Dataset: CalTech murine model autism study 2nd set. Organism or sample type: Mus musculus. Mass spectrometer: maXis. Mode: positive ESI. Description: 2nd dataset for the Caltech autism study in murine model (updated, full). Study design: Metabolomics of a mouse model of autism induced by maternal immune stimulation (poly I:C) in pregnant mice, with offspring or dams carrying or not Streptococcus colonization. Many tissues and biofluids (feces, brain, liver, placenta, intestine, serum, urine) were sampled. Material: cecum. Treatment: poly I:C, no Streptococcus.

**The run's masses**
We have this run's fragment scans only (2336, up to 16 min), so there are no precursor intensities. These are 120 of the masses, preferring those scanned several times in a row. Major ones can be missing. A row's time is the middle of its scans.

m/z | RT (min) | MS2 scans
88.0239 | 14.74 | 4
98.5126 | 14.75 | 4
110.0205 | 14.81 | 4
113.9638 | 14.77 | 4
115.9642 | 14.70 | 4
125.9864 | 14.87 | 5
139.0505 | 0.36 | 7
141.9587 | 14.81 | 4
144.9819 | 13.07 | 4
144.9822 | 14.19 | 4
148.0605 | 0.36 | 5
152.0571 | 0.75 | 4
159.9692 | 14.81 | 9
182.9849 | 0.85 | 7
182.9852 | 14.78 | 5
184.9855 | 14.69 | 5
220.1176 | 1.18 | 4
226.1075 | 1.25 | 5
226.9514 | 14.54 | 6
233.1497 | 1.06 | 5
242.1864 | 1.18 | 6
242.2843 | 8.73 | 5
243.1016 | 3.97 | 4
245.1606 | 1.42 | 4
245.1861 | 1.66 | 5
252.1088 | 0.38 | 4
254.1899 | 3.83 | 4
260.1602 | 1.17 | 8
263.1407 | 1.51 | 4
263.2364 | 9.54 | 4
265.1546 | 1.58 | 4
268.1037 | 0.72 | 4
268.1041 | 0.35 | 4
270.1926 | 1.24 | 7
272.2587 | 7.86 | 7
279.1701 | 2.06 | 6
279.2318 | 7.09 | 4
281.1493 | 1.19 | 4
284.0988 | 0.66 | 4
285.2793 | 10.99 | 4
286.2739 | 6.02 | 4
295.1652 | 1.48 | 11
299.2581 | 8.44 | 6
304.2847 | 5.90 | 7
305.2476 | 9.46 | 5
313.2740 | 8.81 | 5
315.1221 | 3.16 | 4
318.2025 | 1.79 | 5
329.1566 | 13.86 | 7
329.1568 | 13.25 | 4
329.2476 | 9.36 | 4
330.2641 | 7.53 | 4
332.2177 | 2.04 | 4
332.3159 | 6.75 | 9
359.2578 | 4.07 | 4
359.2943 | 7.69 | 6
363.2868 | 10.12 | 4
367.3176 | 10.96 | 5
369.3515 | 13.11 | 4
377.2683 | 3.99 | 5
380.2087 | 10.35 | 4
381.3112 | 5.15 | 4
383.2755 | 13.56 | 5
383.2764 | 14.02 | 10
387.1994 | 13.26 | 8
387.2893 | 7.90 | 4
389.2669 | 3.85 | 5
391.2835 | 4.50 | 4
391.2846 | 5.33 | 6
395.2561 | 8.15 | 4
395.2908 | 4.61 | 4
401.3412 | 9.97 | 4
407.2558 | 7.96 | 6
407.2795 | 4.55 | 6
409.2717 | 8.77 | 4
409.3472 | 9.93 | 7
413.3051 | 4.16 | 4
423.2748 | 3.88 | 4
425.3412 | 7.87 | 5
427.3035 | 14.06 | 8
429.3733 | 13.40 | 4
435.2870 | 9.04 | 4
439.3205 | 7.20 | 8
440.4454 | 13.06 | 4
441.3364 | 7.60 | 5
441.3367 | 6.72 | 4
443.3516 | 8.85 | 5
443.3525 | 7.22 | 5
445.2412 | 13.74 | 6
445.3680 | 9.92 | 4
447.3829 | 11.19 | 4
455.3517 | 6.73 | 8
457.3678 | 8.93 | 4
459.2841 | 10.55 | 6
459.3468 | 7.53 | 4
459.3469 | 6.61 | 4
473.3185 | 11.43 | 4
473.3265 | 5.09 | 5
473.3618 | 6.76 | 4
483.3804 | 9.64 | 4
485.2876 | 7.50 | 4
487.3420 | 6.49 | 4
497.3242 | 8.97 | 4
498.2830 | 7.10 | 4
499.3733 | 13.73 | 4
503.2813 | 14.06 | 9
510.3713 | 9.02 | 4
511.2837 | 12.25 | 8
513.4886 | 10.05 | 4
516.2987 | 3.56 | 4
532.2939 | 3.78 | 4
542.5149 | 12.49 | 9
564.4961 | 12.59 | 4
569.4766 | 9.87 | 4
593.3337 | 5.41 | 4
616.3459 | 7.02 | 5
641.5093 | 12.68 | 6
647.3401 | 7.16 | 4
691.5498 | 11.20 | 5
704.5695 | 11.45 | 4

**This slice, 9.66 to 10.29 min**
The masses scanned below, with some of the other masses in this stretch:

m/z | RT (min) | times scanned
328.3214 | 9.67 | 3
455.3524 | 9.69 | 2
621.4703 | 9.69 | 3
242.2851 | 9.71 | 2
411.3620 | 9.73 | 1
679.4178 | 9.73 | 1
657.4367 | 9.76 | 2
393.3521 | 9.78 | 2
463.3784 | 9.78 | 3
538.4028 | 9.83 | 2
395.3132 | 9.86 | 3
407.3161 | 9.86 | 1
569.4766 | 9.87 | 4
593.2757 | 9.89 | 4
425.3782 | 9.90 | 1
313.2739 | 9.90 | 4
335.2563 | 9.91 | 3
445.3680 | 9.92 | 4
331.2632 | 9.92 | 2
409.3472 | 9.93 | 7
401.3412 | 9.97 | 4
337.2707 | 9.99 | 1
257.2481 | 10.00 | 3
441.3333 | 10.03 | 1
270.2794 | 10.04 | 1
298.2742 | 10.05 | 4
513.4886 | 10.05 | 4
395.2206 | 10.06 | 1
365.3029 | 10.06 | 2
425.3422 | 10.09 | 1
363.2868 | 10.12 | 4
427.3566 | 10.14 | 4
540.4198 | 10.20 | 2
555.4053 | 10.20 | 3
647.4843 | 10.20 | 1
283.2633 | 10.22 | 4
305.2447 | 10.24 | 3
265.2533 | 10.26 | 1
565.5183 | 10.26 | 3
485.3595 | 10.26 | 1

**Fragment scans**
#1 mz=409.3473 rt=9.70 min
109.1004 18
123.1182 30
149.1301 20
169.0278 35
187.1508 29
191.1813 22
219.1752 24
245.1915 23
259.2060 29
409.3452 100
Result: Best ion formula, uncertain: C29H45O+. A better scan would help confirm this.

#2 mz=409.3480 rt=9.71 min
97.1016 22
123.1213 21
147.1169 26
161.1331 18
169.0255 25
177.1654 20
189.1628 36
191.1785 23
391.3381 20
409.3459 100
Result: Best ion formula, uncertain: C29H45O+. A better scan would help confirm this.

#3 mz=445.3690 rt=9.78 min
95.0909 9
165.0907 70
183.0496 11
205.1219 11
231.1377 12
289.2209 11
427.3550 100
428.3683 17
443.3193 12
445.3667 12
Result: Composition C29H49O3+; not identified further. A better scan would help confirm this.

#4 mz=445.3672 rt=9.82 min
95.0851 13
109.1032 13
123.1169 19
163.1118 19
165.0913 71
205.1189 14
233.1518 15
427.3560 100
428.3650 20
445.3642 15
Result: Composition C29H49O3+; not identified further. Class: Prenol lipids.
Fragment ions:
95.0851 = C7H11+
123.1169 = C9H15+
163.1118 = C11H15O+
165.0913 = C10H13O2+
427.3560 = C29H47O2+ (H2O lost)
428.3650 = C29H48O2+•
445.3642 = C29H49O3+ (precursor)

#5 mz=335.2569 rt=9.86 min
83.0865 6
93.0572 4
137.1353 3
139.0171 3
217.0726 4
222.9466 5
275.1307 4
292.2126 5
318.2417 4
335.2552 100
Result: Best ion formula, uncertain: C19H36NaO3+. Another ion of the same compound would help confirm this.

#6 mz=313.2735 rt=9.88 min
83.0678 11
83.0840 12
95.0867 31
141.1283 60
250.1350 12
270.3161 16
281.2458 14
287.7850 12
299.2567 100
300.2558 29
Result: C19H37O3+; most likely C19H36O3 as [M+H]+. No structure assigned.

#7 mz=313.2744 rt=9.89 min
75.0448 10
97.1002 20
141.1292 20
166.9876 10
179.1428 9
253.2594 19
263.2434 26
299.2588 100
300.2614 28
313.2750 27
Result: Best ion formula, uncertain: C19H37O3+. A better scan would help confirm this.

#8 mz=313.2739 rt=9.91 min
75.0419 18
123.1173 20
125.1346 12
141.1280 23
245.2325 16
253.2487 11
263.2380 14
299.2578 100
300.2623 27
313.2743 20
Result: Best ion formula, uncertain: C19H37O3+.
Structure candidates for C19H36O3 [M+H]+, most likely first:
Methyl 10-oxooctadecanoate, CCCCCCCCC(=O)CCCCCCCCC(=O)OC (9%)
Methyl 16-oxooctadecanoate, CCC(=O)CCCCCCCCCCCCCCC(=O)OC (5%)
other (86%)
Fragment ions:
123.1173 = C9H15+
141.1280 = C9H17O+
263.2380 = C18H31O+
299.2578 = C18H35O3+ (CH2 lost)
313.2743 = C19H37O3+ (precursor)

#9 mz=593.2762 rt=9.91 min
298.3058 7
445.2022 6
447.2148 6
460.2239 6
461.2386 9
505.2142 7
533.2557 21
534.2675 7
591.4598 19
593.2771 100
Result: Best ion formula, uncertain: C35H37N4O5+. A better scan would help confirm this.
Fragment ions:
447.2148 = C26H29N3O4+•
460.2239 = C27H30N3O4+
505.2142 = C32H29N2O4+ (C3H8N2O lost)
533.2557 = C33H33N4O3+ (C2H4O2 lost)
593.2771 = C35H37N4O5+ (precursor)

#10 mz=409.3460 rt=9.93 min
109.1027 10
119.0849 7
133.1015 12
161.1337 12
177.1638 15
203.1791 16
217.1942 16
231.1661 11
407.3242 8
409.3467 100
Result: Low-mass fragments fit 133.1015 C10H13+, 119.0849 C9H11+.

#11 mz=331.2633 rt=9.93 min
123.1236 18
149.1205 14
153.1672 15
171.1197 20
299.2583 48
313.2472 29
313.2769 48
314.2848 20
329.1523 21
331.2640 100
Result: Composition C22H35O2+; not identified further. A better scan would help confirm this. Some main peaks are unassigned, so the spectrum may be mixed.

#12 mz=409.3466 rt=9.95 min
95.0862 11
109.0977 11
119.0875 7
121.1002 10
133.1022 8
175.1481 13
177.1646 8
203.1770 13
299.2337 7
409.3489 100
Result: Composition C29H45O+; not identified further.

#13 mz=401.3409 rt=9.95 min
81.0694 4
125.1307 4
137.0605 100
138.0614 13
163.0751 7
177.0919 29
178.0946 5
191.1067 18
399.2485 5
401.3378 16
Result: Composition C27H45O2+; not identified further. Class: Prenol lipids.
Fragment ions:
81.0694 = C6H9+
137.0605 = C8H9O2+
163.0751 = C10H11O2+
177.0919 = C11H13O2+
191.1067 = C12H15O2+
401.3378 = C27H45O2+ (precursor)

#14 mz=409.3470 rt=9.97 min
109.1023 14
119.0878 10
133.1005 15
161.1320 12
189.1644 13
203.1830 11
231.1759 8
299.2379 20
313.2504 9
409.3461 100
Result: Best ion formula, uncertain: C29H45O+. A better scan would help confirm this.

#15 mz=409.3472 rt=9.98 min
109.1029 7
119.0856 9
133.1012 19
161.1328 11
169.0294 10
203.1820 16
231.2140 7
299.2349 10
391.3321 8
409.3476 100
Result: Best ion formula, uncertain: C29H45O+. A better scan would help confirm this.

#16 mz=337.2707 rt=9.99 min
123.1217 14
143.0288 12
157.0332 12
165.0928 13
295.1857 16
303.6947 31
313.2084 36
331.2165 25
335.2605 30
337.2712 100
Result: Best ion formula, uncertain: C19H38NaO3+. Another ion of the same compound would help confirm this. Some main peaks are unassigned, so the spectrum may be mixed.

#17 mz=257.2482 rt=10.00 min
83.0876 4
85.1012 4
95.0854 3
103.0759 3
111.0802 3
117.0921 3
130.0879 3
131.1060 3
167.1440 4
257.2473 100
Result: Best ion formula, uncertain: C16H33O2+.

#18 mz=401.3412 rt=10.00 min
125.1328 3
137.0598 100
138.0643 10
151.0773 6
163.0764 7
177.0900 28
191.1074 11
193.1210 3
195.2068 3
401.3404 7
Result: Composition C27H45O2+; not identified further. A better scan would help confirm this.
Structure candidates for C27H44O2 [M+H]+, most likely first:
2,8-dimethyl-2-(4,8,12-trimethyltridecyl)chromen-6-ol, Cc1cc(O)cc2c1OC(C)(CCCC(C)CCCC(C)CCCC(C)C)C=C2 (17%)
CC(=CCCC(C)CCCC1(C)CCc2cc(O)cc(C)c2O1)CCCC(C)C (6%)
CC(C)=CCCC(C)CCCC(C)CCCC1(C)CCc2cc(O)cc(C)c2O1 (4%)
CC(=CCCC1(C)CCc2cc(O)cc(C)c2O1)CCCC(C)CCCC(C)C (4%)
other (69%)
Fragment ions:
137.0598 = C8H9O2+
163.0764 = C10H11O2+
191.1074 = C12H15O2+
401.3404 = C27H45O2+ (precursor)

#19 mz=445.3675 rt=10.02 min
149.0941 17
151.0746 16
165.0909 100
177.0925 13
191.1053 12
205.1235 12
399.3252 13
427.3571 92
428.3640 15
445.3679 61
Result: Best ion formula, uncertain: C29H49O3+. A better scan would help confirm this.
Fragment ions:
151.0746 = C9H11O2+
165.0909 = C10H13O2+
399.3252 = C27H43O2+ (C2H6O lost)
427.3571 = C29H47O2+ (H2O lost)
428.3640 = C29H48O2+•
445.3679 = C29H49O3+ (precursor)

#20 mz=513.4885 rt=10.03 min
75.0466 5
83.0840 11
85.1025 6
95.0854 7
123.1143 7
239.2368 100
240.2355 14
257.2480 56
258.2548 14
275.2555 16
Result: Composition C32H65O4+; not identified further. A better scan would help confirm this.
Fragment ions:
95.0854 = C7H11+
239.2368 = C16H31O+
257.2480 = C16H33O2+

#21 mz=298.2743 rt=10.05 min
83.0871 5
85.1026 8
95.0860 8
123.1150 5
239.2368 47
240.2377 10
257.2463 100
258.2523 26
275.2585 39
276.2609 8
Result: Composition C18H36NO2+; not identified further. A better scan would help confirm this.

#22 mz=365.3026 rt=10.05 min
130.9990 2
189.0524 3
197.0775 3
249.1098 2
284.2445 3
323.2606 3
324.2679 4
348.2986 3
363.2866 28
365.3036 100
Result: Best ion formula, uncertain: C21H42NaO3+. A better scan would help confirm this.

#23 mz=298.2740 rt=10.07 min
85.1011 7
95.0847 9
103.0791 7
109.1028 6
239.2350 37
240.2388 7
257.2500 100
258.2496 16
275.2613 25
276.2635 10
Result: Composition C18H36NO2+; not identified further. A better scan would help confirm this.

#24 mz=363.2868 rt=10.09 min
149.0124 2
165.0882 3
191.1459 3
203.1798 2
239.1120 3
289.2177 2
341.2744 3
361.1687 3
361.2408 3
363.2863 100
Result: Composition C21H40NaO3+; not identified further. Another ion of the same compound would help confirm this.

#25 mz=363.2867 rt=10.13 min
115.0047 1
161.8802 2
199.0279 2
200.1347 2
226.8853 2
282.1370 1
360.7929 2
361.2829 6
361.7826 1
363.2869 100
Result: Composition C21H40NaO3+; not identified further. Another ion of the same compound would help confirm this.

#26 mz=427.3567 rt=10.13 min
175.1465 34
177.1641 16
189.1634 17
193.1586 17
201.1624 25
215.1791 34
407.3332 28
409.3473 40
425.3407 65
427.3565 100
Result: Composition C29H47O2+; not identified further.
Fragment ions:
177.1641 = C13H21+
189.1634 = C14H21+
193.1586 = C13H21O+
215.1791 = C16H23+
409.3473 = C29H45O+ (H2O lost)
427.3565 = C29H47O2+ (precursor)

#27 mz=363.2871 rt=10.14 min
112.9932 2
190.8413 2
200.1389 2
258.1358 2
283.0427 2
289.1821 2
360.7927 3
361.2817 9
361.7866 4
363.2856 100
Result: Composition C21H40NaO3+; not identified further. Another ion of the same compound would help confirm this.

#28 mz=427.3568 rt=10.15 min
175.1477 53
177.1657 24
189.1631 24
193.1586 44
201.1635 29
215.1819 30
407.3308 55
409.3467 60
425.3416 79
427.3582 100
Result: Composition C29H47O2+; not identified further.

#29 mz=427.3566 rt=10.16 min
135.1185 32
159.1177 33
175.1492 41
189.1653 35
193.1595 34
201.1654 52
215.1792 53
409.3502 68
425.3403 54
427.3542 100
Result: Unknown.

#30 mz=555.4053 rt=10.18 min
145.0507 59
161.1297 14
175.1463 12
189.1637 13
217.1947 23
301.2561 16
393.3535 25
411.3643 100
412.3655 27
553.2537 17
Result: Best ion formula, uncertain: C35H55O5+. A better scan would help confirm this.

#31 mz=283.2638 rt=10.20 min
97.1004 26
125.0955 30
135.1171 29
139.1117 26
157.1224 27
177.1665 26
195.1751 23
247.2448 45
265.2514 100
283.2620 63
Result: Composition C18H35O2+; not identified further.
Fragment ions:
97.1004 = C7H13+
125.0955 = C8H13O+
135.1171 = C10H15+
139.1117 = C9H15O+
157.1224 = C9H17O2+
195.1751 = C13H23O+ (C5H12O lost)

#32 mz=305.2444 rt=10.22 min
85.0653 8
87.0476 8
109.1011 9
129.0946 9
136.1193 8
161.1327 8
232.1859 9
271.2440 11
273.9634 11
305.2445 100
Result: Composition C18H34NaO2+; not identified further. Another ion of the same compound would help confirm this.

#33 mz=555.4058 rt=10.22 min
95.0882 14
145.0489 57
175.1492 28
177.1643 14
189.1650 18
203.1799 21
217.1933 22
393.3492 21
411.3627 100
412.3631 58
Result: Best ion formula, uncertain: C35H55O5+. A better scan would help confirm this.
Fragment ions:
145.0489 = C6H9O4+
177.1643 = C13H21+
203.1799 = C15H23+
411.3627 = C29H47O+

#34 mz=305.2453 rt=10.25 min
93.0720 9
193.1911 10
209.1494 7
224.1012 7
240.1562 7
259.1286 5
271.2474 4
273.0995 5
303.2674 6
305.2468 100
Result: Composition C18H34NaO2+; not identified further. Another ion of the same compound would help confirm this.

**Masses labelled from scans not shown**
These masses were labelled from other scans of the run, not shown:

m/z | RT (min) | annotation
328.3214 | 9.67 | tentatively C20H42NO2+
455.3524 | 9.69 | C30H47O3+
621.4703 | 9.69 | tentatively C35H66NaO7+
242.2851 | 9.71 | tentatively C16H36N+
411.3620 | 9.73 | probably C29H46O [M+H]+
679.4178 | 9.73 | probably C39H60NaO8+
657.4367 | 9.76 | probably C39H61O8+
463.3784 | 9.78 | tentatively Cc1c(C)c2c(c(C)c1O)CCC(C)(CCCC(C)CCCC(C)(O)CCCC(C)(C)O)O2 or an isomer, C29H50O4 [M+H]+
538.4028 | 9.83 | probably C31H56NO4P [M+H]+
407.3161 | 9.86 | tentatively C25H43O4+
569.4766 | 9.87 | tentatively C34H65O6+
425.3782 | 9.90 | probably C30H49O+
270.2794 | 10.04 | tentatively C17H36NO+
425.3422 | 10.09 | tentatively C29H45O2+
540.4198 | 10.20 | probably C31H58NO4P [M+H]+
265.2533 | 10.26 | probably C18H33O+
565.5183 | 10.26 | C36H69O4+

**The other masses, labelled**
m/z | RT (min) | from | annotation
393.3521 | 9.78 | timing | probably [M+H-H2O]+ of the molecule that gives 411.3620 (C29H46O)
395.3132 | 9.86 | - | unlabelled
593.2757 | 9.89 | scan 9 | tentatively C35H37N4O5+
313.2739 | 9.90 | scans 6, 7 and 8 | probably C19H36O3 [M+H]+
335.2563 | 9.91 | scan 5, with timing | probably [M+Na]+ of the molecule that gives 313.2739 (C19H36O3)
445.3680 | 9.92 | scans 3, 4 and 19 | probably C29H49O3+
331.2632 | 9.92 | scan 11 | probably C22H35O2+ (the spectrum may be mixed)
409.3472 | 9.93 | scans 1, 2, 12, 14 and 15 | tentatively C29H45O+
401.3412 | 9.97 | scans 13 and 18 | C27H45O2+
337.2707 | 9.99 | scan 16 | tentatively C19H38NaO3+ (the spectrum may be mixed)
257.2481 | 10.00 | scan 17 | tentatively C16H33O2+
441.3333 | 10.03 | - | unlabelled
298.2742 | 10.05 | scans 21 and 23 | probably C18H36NO2+
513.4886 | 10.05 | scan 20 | probably C32H65O4+
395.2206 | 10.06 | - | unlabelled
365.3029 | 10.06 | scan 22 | tentatively C21H42NaO3+
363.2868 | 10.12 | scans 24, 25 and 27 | probably C21H40NaO3+
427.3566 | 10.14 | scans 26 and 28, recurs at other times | C29H47O2+ (perhaps background, or a peak's tail)
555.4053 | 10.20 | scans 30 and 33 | tentatively C35H55O5+
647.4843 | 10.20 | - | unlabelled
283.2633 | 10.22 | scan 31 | C18H35O2+
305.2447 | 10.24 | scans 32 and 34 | probably C18H34NaO2+
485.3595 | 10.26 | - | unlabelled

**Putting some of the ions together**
- At 9.73 min, 2 masses probably come from one molecule, C29H46O: 411.3620 [M+H]+ and 393.3521 [M+H-H2O]+.
- At 9.90 min, 2 masses probably come from one molecule, C19H36O3: 313.2739 [M+H]+ and 335.2563 [M+Na]+.